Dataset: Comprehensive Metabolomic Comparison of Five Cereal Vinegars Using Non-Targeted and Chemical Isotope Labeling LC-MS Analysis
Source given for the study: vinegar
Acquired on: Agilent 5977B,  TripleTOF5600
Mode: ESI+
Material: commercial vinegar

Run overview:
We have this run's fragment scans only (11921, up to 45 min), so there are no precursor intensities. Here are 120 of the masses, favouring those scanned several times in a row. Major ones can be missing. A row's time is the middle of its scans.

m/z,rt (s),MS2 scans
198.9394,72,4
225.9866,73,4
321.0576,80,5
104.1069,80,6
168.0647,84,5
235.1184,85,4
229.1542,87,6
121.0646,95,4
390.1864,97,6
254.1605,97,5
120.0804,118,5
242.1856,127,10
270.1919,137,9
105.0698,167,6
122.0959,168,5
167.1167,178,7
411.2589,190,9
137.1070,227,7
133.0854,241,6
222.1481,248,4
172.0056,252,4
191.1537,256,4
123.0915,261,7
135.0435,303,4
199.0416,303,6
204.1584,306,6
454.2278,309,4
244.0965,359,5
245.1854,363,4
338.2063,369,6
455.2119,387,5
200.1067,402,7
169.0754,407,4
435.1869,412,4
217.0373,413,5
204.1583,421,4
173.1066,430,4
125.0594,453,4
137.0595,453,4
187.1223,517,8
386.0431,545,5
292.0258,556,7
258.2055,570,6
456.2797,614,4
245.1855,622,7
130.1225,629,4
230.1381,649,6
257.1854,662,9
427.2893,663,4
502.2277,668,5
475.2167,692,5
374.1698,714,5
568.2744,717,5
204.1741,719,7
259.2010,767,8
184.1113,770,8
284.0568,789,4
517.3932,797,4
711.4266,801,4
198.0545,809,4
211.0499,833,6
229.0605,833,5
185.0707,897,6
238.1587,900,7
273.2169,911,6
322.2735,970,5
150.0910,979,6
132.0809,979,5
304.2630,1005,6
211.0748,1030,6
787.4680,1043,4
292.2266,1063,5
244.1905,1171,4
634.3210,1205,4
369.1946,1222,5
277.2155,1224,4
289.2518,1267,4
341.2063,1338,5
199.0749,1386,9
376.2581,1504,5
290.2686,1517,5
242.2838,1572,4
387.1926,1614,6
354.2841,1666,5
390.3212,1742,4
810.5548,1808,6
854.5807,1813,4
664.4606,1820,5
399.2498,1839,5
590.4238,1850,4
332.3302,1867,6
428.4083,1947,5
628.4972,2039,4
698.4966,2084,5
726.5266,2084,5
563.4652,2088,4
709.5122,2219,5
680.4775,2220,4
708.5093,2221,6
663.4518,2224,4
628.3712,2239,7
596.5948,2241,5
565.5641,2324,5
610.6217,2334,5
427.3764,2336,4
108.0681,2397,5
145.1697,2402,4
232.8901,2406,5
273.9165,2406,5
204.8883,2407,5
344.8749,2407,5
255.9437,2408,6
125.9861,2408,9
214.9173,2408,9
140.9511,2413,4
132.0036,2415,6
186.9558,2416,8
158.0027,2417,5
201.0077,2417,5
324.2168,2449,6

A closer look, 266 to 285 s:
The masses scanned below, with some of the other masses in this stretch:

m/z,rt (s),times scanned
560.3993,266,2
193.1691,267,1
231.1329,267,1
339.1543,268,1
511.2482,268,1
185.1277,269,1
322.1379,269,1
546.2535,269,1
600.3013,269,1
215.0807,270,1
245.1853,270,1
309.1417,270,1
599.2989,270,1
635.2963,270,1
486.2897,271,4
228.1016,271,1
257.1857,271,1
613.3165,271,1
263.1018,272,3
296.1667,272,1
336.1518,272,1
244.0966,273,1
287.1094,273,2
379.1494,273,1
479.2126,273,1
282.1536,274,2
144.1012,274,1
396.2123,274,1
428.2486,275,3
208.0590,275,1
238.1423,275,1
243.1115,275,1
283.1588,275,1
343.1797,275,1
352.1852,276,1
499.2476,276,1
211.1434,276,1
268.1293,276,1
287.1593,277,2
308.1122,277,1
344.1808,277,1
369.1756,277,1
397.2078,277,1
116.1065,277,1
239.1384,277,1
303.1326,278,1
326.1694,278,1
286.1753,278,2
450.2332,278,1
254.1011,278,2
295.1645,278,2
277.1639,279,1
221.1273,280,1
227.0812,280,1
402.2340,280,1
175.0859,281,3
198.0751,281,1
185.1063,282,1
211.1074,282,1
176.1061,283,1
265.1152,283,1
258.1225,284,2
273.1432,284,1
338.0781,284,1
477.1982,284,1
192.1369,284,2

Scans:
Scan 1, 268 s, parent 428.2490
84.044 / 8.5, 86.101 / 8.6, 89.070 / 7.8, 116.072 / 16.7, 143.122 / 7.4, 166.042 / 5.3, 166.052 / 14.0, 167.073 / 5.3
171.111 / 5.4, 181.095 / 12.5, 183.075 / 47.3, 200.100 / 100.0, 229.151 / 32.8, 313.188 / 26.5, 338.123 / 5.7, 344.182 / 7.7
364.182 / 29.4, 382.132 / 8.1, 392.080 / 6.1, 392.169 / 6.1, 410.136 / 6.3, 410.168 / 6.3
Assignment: C19H34N5O6+; most likely C19H33N5O6 as [M+H]+. No structure assigned.
Assigned peaks:
- 84.044 C4H6NO+
- 166.052 C11H6N2+•
- 313.188 C14H25N4O4+
- 344.182 C15H26N3O6+ (C4H8N2 lost)
Structure candidates for C19H33N5O6 [M+H]+, most likely first:
- CC(C)CC(NC(=O)C(CCC(N)=O)NC(=O)C(C)N)C(=O)N1CCCC1C(=O)O (in silico) (0.06)
- CCC(C)C(NC(=O)C(CCC(N)=O)NC(=O)C(C)N)C(=O)N1CCCC1C(=O)O (in silico) (0.06)
- something else (0.88)

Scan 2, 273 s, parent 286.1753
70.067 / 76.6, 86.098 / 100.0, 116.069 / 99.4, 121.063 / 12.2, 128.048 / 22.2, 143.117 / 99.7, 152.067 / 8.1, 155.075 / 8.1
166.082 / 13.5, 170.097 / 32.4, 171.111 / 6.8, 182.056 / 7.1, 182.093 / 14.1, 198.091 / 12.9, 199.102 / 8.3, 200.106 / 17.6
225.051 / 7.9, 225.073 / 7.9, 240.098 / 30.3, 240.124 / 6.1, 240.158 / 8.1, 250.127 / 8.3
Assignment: Composition C13H24N3O4+; not identified further. A better scan would help confirm this.

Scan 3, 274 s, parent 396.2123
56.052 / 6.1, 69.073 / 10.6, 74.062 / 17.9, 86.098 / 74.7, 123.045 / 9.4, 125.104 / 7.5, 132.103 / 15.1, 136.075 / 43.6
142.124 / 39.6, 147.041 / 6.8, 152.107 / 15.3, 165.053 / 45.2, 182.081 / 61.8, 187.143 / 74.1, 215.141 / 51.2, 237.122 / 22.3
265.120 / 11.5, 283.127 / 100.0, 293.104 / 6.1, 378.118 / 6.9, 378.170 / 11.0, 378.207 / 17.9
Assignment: Tentatively Ile-Thr-Tyr, CCC(C)C(N)C(=O)NC(C(=O)NC(Cc1ccc(O)cc1)C(=O)O)C(C)O or a related isomer (C19H29N3O6, [M+H]+). Class: Polypeptides.
Assigned peaks:
- 136.075 C8H10NO+
- 147.041 C4H7N2O4+
- 152.107 C9H14NO+
- 165.053 C7H7N3O2+•
- 182.081 C9H12NO3+
- 187.143 C9H19N2O2+
- 215.141 C13H17N3+•
- 237.122 C12H17N2O3+
- 265.120 C13H17N2O4+
- 283.127 C13H19N2O5+
- 293.104 C15H17O6+

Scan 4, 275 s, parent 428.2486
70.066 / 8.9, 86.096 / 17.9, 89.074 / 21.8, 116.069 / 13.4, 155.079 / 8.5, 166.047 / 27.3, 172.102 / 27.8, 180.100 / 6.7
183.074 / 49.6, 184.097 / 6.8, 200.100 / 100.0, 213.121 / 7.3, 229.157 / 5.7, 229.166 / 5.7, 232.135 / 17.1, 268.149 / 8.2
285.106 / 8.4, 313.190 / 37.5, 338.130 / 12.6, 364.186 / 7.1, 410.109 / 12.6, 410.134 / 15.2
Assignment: C19H34N5O6+; most likely C19H33N5O6 as [M+H]+. No structure assigned.
Assigned peaks:
- 70.066 C4H8N+
- 86.096 C5H12N+
- 184.097 C9H14NO3+
- 229.166 C10H21N4O2+
- 268.149 C9H22N3O6+
- 364.186 C18H26N3O5+
Structure candidates for C19H33N5O6 [M+H]+, most likely first:
- CC(C)CC(NC(=O)C(CCC(N)=O)NC(=O)C(C)N)C(=O)N1CCCC1C(=O)O (in silico) (0.06)
- CCC(C)C(NC(=O)C(CCC(N)=O)NC(=O)C(C)N)C(=O)N1CCCC1C(=O)O (in silico) (0.06)
- something else (0.88)

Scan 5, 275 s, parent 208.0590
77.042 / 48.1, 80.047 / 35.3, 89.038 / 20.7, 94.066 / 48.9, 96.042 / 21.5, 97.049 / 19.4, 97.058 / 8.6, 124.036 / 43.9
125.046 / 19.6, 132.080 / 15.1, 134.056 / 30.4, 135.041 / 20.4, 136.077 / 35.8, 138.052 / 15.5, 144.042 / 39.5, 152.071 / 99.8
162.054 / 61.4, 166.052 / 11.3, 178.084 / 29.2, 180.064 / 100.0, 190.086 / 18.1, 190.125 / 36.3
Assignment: Ion formula probably C10H10NO4+.
Assigned peaks:
- 89.038 C7H5+
- 94.066 C6H8N+
- 125.046 C6H7NO2+•
- 152.071 C8H10NO2+ (C2O2 lost)
- 162.054 C9H8NO2+ (CH2O2 lost)
- 180.064 C9H10NO3+ (CO lost)

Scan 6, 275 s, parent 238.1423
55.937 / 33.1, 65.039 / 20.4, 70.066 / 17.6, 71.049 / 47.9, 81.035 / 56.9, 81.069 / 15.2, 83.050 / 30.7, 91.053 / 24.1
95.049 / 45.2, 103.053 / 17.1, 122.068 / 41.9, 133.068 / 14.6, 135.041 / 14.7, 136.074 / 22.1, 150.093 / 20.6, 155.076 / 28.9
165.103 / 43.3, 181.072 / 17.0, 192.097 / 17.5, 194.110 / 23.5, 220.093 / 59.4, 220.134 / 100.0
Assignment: Precursor loses H2O to 220.134. Low-mass fragments fit 83.050 C5H7O+, 70.066 C4H8N+. Commonly read as 70.066 (proline immonium), though other structures fit.

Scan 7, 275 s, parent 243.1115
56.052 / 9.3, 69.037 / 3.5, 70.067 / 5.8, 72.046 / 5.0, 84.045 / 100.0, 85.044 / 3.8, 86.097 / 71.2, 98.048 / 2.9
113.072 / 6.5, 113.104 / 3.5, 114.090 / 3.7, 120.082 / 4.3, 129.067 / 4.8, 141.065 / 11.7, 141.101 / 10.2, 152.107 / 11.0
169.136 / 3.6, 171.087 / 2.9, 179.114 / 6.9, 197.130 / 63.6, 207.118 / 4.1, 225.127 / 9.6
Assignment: Ion formula probably C14H15N2O2+. This ion alone may not settle the call.

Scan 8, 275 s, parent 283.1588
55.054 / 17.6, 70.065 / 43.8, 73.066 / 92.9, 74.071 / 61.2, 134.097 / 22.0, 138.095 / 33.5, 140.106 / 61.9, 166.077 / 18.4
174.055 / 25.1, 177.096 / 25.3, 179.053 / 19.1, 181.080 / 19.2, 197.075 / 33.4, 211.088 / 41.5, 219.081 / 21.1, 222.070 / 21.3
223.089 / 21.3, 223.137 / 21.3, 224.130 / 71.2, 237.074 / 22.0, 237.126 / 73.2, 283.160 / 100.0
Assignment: Low-mass fragments fit 134.097 C9H12N+, 74.071 C2H8N3+, 70.065 C4H8N+, 55.054 C4H7+. Commonly read as 70.065 (proline immonium), though other structures fit.

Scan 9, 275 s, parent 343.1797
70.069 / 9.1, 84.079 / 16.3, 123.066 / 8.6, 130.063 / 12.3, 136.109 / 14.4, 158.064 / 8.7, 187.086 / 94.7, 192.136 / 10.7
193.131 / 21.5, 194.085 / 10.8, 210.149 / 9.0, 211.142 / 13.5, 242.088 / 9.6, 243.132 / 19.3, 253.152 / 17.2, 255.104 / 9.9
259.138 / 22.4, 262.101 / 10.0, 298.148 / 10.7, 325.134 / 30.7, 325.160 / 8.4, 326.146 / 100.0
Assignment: Not annotated.

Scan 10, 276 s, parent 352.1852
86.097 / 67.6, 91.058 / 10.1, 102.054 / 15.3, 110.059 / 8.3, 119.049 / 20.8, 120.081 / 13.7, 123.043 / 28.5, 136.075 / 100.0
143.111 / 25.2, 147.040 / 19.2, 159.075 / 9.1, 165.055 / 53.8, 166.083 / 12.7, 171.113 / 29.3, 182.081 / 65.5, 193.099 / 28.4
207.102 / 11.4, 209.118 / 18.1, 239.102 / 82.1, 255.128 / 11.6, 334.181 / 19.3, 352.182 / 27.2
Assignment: Tentatively Leu-Gly-Tyr, CC(C)CC(N)C(=O)NCC(=O)NC(Cc1ccc(O)cc1)C(=O)O or a related isomer (C17H25N3O5, [M+H]+). Class: Polypeptides.
Assigned peaks:
- 86.097 C5H12N+
- 102.054 C4H8NO2+
- 110.059 C6H8NO+
- 119.049 C8H7O+
- 120.081 C8H10N+
- 123.043 C7H7O2+
- 136.075 C8H10NO+
- 147.040 C4H7N2O4+
- 165.055 C9H9O3+
- 171.113 C8H15N2O2+
- 182.081 C9H12NO3+
- 207.102 C12H15O3+
- 209.118 C12H17O3+
- 239.102 C11H15N2O4+
Structure candidates for C17H25N3O5 [M+H]+, most likely first:
- Leu-Gly-Tyr, CC(C)CC(N)C(=O)NCC(=O)NC(Cc1ccc(O)cc1)C(=O)O (0.30)
- Ile-Gly-Tyr, CCC(C)C(N)C(=O)NCC(=O)NC(Cc1ccc(O)cc1)C(=O)O (0.07)
- Gly-Leu-Tyr, CC(C)CC(NC(=O)CN)C(=O)NC(Cc1ccc(O)cc1)C(=O)O (0.04)
- something else (0.59)

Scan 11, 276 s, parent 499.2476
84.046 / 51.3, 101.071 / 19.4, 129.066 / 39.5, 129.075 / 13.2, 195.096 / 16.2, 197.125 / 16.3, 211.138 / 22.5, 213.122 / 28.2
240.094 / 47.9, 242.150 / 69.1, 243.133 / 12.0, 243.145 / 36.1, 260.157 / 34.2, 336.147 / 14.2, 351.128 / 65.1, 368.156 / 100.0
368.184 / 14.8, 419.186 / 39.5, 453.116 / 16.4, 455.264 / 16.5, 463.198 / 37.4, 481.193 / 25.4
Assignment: C21H35N6O8+; most likely C21H34N6O8 as [M+H]+. No structure assigned. A better scan would help confirm this.
Assigned peaks:
- 84.046 C4H6NO+
- 101.071 C4H9N2O+
- 129.066 C5H9N2O2+
- 197.125 C5H17N4O4+
- 213.122 C8H15N5O2+•
- 240.094 C5H14N5O6+
- 242.150 C11H20N3O3+
- 243.145 C10H19N4O3+
- 351.128 C10H19N6O8+
- 368.156 C15H22N5O6+
- 419.186 C15H27N6O8+ (C6H8 lost)
- 455.264 C20H35N6O6+ (CO2 lost)

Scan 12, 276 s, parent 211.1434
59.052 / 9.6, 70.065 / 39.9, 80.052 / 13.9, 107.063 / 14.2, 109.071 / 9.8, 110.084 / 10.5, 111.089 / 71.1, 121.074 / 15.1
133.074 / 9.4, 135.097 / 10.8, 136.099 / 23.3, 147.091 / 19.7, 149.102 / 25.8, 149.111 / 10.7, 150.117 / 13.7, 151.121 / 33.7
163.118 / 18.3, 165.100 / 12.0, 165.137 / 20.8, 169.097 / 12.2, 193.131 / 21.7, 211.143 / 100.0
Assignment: C11H19N2O2+; most likely C11H18N2O2 as [M+H]+. No structure assigned.

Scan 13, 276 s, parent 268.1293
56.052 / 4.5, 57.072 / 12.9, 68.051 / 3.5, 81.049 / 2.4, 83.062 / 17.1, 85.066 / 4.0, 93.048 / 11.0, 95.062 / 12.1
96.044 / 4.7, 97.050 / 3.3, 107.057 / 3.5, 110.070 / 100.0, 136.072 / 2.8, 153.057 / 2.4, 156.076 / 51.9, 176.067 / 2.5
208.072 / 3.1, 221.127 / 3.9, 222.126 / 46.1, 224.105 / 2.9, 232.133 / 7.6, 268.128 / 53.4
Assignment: Ion formula probably C12H18N3O4+. A better scan would help confirm this.

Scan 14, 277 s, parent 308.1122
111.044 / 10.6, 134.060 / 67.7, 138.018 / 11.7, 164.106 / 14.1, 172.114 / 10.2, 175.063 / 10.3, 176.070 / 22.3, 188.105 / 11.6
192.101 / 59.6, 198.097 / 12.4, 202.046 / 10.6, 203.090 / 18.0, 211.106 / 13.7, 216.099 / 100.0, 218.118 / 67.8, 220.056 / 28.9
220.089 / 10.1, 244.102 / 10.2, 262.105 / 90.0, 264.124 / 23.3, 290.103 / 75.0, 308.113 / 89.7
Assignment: C15H18NO6+; most likely C15H17NO6 as [M+H]+. No structure assigned.
Assigned peaks:
- 111.044 C6H7O2+
- 134.060 C8H8NO+
- 138.018 C6H4NO3+
- 175.063 C10H9NO2+•
- 176.070 C10H10NO2+
- 192.101 C11H14NO2+
- 202.046 C8H10O6+•
- 218.118 C13H16NO2+ (C2H2O4 lost)
- 264.124 C14H18NO4+ (CO2 lost)
- 290.103 C15H16NO5+ (H2O lost)
- 308.113 precursor

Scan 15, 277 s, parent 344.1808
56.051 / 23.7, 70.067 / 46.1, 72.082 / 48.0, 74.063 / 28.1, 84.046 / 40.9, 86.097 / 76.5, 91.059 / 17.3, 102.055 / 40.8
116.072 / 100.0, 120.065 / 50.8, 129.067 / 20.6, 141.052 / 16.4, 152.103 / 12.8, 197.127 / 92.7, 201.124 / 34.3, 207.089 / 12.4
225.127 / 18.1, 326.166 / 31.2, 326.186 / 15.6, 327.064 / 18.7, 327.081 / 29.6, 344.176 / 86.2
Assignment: Ranked ion formulas (unconfirmed): C15H26N3O6+, score 0.72. The first would be C15H25N3O6 as [M+H]+. Assuming C15H26N3O6+: peaks explained: 201.124 C9H17N2O3+, 197.127 C10H17N2O2+, 152.103 C4H14N3O3+, 141.052 C2H9N2O5+, 120.065 C4H10NO3+, 116.072 C5H10NO2+, 102.055 C4H8NO2+, 86.097 C5H12N+, 84.046 C4H6NO+.

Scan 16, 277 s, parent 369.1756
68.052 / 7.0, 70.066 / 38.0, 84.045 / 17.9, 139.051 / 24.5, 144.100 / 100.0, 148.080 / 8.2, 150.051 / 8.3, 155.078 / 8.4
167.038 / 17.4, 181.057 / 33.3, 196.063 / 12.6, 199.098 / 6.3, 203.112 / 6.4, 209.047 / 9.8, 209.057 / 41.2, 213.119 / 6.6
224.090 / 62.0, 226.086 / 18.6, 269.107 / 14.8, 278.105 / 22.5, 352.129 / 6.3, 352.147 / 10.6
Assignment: Ranked ion formulas (unconfirmed): C16H25N4O6+, score 0.42. Low-mass fragments fit 84.045 C4H6NO+, 70.066 C4H8N+. Commonly read as 84.045 (glutamate or glutamine fragment), 70.066 (proline immonium), though other structures fit.

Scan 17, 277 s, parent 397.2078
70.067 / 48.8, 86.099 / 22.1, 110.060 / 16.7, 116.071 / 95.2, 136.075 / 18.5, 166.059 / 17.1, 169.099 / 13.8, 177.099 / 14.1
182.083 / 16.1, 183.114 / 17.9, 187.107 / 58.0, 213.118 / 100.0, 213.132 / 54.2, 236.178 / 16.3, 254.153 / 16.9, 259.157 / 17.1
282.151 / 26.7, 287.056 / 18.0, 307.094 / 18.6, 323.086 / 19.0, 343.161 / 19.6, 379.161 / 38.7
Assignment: Ion formula probably C18H29N4O6+.

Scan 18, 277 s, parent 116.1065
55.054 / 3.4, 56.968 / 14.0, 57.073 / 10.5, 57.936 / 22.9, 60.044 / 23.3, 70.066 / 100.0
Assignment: Ion formula probably C6H14NO+. This spectrum alone may not be enough to confirm it.
Assigned peaks:
- 60.044 C2H6NO+ (C4H8 lost)
- 70.066 C4H8N+ (C2H6O lost)

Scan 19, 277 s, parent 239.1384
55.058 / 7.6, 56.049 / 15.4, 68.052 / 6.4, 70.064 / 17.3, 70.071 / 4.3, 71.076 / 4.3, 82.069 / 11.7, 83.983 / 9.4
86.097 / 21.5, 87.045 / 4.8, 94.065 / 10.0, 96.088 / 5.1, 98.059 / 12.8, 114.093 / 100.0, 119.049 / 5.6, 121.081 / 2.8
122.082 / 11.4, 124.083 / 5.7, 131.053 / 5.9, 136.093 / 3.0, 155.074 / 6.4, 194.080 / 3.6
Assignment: Ion formula probably C12H19N2O3+.

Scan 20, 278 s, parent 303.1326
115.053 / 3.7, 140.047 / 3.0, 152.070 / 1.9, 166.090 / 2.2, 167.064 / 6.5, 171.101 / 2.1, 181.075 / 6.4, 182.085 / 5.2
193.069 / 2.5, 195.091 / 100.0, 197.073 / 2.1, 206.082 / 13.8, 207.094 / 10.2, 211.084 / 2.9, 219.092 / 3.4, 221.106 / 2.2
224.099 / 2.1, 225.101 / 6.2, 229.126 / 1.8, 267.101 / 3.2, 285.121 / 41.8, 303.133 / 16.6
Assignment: C16H19N2O4+; most likely C16H18N2O4 as [M+H]+. No structure assigned. Class: Harmala alkaloids.
Assigned peaks:
- 181.075 C12H9N2+
- 195.091 C13H11N2+
- 206.082 C11H12NO3+ (C5H7NO lost)
- 225.101 C14H13N2O+ (C2H6O3 lost)
- 303.133 precursor
Structure candidates for C16H18N2O4 [M+H]+, most likely first:
- Aspergillspin B, OCC(O)C(O)CC(O)c1nccc2c1[nH]c1ccccc12 (0.57)
- something else (0.43)

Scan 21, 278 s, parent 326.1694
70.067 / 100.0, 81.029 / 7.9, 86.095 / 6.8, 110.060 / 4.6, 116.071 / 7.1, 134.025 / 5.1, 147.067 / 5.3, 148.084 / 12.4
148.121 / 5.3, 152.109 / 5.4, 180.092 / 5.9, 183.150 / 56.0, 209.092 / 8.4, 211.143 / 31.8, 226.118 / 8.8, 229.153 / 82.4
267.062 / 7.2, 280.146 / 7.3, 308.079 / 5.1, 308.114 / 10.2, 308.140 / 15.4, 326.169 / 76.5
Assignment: Low-mass fragments fit 116.071 C5H10NO2+, 86.095 C5H12N+.

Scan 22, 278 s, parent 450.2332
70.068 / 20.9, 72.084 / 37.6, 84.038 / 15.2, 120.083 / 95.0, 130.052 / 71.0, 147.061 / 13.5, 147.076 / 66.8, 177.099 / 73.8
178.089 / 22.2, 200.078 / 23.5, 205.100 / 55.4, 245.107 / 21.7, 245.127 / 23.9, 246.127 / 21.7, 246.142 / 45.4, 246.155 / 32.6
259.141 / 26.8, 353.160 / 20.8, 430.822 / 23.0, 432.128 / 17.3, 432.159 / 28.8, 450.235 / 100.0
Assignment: Appears at about the same time as scan 1, and together they fit one molecule, C19H33N5O6, as [M+H]+ there and [M+Na]+ here. The ion is then C19H33N5NaO6+.
Assigned peaks:
- 130.052 C8H6N2+•
- 205.100 C16H13+
- 245.107 C17H13N2+
- 246.142 C8H21N3NaO4+
- 450.235 precursor

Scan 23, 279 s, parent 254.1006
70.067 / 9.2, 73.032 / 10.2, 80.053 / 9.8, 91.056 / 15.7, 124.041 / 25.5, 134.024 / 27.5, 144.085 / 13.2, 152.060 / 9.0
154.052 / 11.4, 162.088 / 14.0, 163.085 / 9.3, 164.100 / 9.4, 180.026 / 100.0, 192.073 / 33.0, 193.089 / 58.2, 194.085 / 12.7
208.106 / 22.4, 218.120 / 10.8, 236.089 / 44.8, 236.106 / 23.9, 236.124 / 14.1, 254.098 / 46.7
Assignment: Composition C12H16NO5+; not identified further. A better scan would help confirm this. Much of the strong signal is not assigned to this ion.

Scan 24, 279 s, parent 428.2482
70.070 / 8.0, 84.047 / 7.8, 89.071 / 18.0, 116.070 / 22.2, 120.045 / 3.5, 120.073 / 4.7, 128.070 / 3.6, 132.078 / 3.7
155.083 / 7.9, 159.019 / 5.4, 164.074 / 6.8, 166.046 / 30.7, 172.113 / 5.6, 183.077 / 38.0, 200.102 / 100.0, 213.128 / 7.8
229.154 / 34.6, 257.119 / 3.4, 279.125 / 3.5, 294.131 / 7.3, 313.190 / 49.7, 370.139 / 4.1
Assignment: C19H34N5O6+; most likely C19H33N5O6 as [M+H]+. No structure assigned.
Assigned peaks:
- 89.071 C3H9N2O+
- 116.070 C5H10NO2+
- 166.046 C3H8N3O5+
- 183.077 C8H11N2O3+
- 200.102 C8H14N3O3+
- 213.128 C15H17O+
- 229.154 C11H21N2O3+
Structure candidates for C19H33N5O6 [M+H]+, most likely first:
- CC(C)CC(NC(=O)C(CCC(N)=O)NC(=O)C(C)N)C(=O)N1CCCC1C(=O)O (in silico) (0.06)
- CCC(C)C(NC(=O)C(CCC(N)=O)NC(=O)C(C)N)C(=O)N1CCCC1C(=O)O (in silico) (0.06)
- something else (0.88)

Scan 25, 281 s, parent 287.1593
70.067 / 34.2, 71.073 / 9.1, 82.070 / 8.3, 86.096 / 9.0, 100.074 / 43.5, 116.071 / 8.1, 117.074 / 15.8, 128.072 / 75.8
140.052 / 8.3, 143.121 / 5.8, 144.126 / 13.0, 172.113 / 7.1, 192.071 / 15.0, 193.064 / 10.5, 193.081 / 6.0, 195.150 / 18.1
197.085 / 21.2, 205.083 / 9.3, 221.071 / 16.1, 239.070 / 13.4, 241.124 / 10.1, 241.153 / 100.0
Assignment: Low-mass fragments fit 172.113 C12H14N+, 116.071 C5H10NO2+, 86.096 C5H12N+.

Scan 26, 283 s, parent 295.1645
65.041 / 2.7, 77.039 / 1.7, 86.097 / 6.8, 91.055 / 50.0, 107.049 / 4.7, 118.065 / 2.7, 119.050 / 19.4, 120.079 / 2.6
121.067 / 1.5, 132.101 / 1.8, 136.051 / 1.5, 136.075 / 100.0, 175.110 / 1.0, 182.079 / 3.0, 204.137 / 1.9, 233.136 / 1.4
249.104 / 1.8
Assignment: H-Tyr-Leu-OH, CC(C)CC(NC(=O)C(N)Cc1ccc(O)cc1)C(=O)O or a close isomer (C15H22N2O4, [M+H]+). Class: Carboxylic acids and derivatives.
Assigned peaks:
- 86.097 C5H12N+
- 91.055 C7H7+
- 107.049 C7H7O+
- 119.050 C8H7O+
- 136.075 C8H10NO+
Structure candidates for C15H22N2O4 [M+H]+, most likely first:
- H-Tyr-Leu-OH, CC(C)CC(NC(=O)C(N)Cc1ccc(O)cc1)C(=O)O (0.20)
- H-Tyr-Ile-OH, CCC(C)C(NC(=O)C(N)Cc1ccc(O)cc1)C(=O)O (0.09)
- something else (0.71)

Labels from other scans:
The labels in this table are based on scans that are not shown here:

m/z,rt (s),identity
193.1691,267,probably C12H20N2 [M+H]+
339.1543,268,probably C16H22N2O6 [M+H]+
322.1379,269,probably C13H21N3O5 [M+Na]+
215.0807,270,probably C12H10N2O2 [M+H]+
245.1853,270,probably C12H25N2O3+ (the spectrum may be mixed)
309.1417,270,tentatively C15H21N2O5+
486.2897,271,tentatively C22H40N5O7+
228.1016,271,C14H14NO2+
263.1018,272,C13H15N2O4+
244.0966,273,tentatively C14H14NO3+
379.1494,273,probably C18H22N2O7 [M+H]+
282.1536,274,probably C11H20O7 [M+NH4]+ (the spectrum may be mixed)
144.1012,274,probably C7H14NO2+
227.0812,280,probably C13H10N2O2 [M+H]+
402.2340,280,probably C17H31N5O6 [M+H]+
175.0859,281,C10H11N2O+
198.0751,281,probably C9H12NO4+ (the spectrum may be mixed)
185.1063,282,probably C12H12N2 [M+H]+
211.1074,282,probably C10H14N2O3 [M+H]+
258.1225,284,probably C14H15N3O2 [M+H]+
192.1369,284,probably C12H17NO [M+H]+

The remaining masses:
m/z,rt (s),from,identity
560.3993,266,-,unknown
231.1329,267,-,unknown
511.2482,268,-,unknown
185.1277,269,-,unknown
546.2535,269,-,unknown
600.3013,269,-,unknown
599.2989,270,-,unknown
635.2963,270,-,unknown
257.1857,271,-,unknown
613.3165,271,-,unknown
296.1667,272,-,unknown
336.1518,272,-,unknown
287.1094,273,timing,probably [M+Na]+ of the molecule that gives 282.1536 (C11H20O7)
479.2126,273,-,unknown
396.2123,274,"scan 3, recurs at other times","tentatively Ile-Thr-Tyr or an isomer, C19H29N3O6 [M+H]+ (perhaps background, or a peak's tail)"
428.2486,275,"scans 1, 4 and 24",probably C19H33N5O6 [M+H]+
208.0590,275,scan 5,tentatively C10H10NO4+
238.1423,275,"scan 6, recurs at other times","unknown (perhaps background, or a peak's tail)"
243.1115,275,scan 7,tentatively C14H15N2O2+
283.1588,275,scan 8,unknown
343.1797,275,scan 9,unknown
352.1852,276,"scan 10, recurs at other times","tentatively Leu-Gly-Tyr or an isomer, C17H25N3O5 [M+H]+ (perhaps background, or a peak's tail)"
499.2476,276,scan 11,probably C21H34N6O8 [M+H]+
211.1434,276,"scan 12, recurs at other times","probably C11H18N2O2 [M+H]+ (perhaps background, or a peak's tail)"
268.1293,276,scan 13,tentatively C12H18N3O4+
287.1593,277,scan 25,unknown
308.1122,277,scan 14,probably C15H17NO6 [M+H]+
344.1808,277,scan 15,unknown
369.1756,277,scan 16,unknown
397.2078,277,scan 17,tentatively C18H29N4O6+
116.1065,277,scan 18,tentatively C6H14NO+
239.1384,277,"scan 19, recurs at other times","tentatively C12H19N2O3+ (perhaps background, or a peak's tail)"
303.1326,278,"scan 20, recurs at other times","probably C16H18N2O4 [M+H]+ (perhaps background, or a peak's tail)"
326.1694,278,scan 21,unknown
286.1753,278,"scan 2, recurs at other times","probably C13H24N3O4+ (perhaps background, or a peak's tail)"
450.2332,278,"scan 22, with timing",probably [M+Na]+ of the molecule that gives 428.2486 (C19H33N5O6)
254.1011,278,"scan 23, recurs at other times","probably C12H16NO5+ (the spectrum may be mixed) (perhaps background, or a peak's tail)"
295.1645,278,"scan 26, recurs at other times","H-Tyr-Leu-OH or an isomer, C15H22N2O4 [M+H]+ (perhaps background, or a peak's tail)"
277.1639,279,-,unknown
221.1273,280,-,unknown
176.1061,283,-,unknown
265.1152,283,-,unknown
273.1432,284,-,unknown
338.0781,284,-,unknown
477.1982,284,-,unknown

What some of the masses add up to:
- At 274 s, 2 masses probably come from one molecule, C11H20O7: 282.1536 [M+NH4]+ and 287.1094 [M+Na]+.
- At 275 s, 2 masses probably come from one molecule, C19H33N5O6: 428.2486 [M+H]+ and 450.2332 [M+Na]+.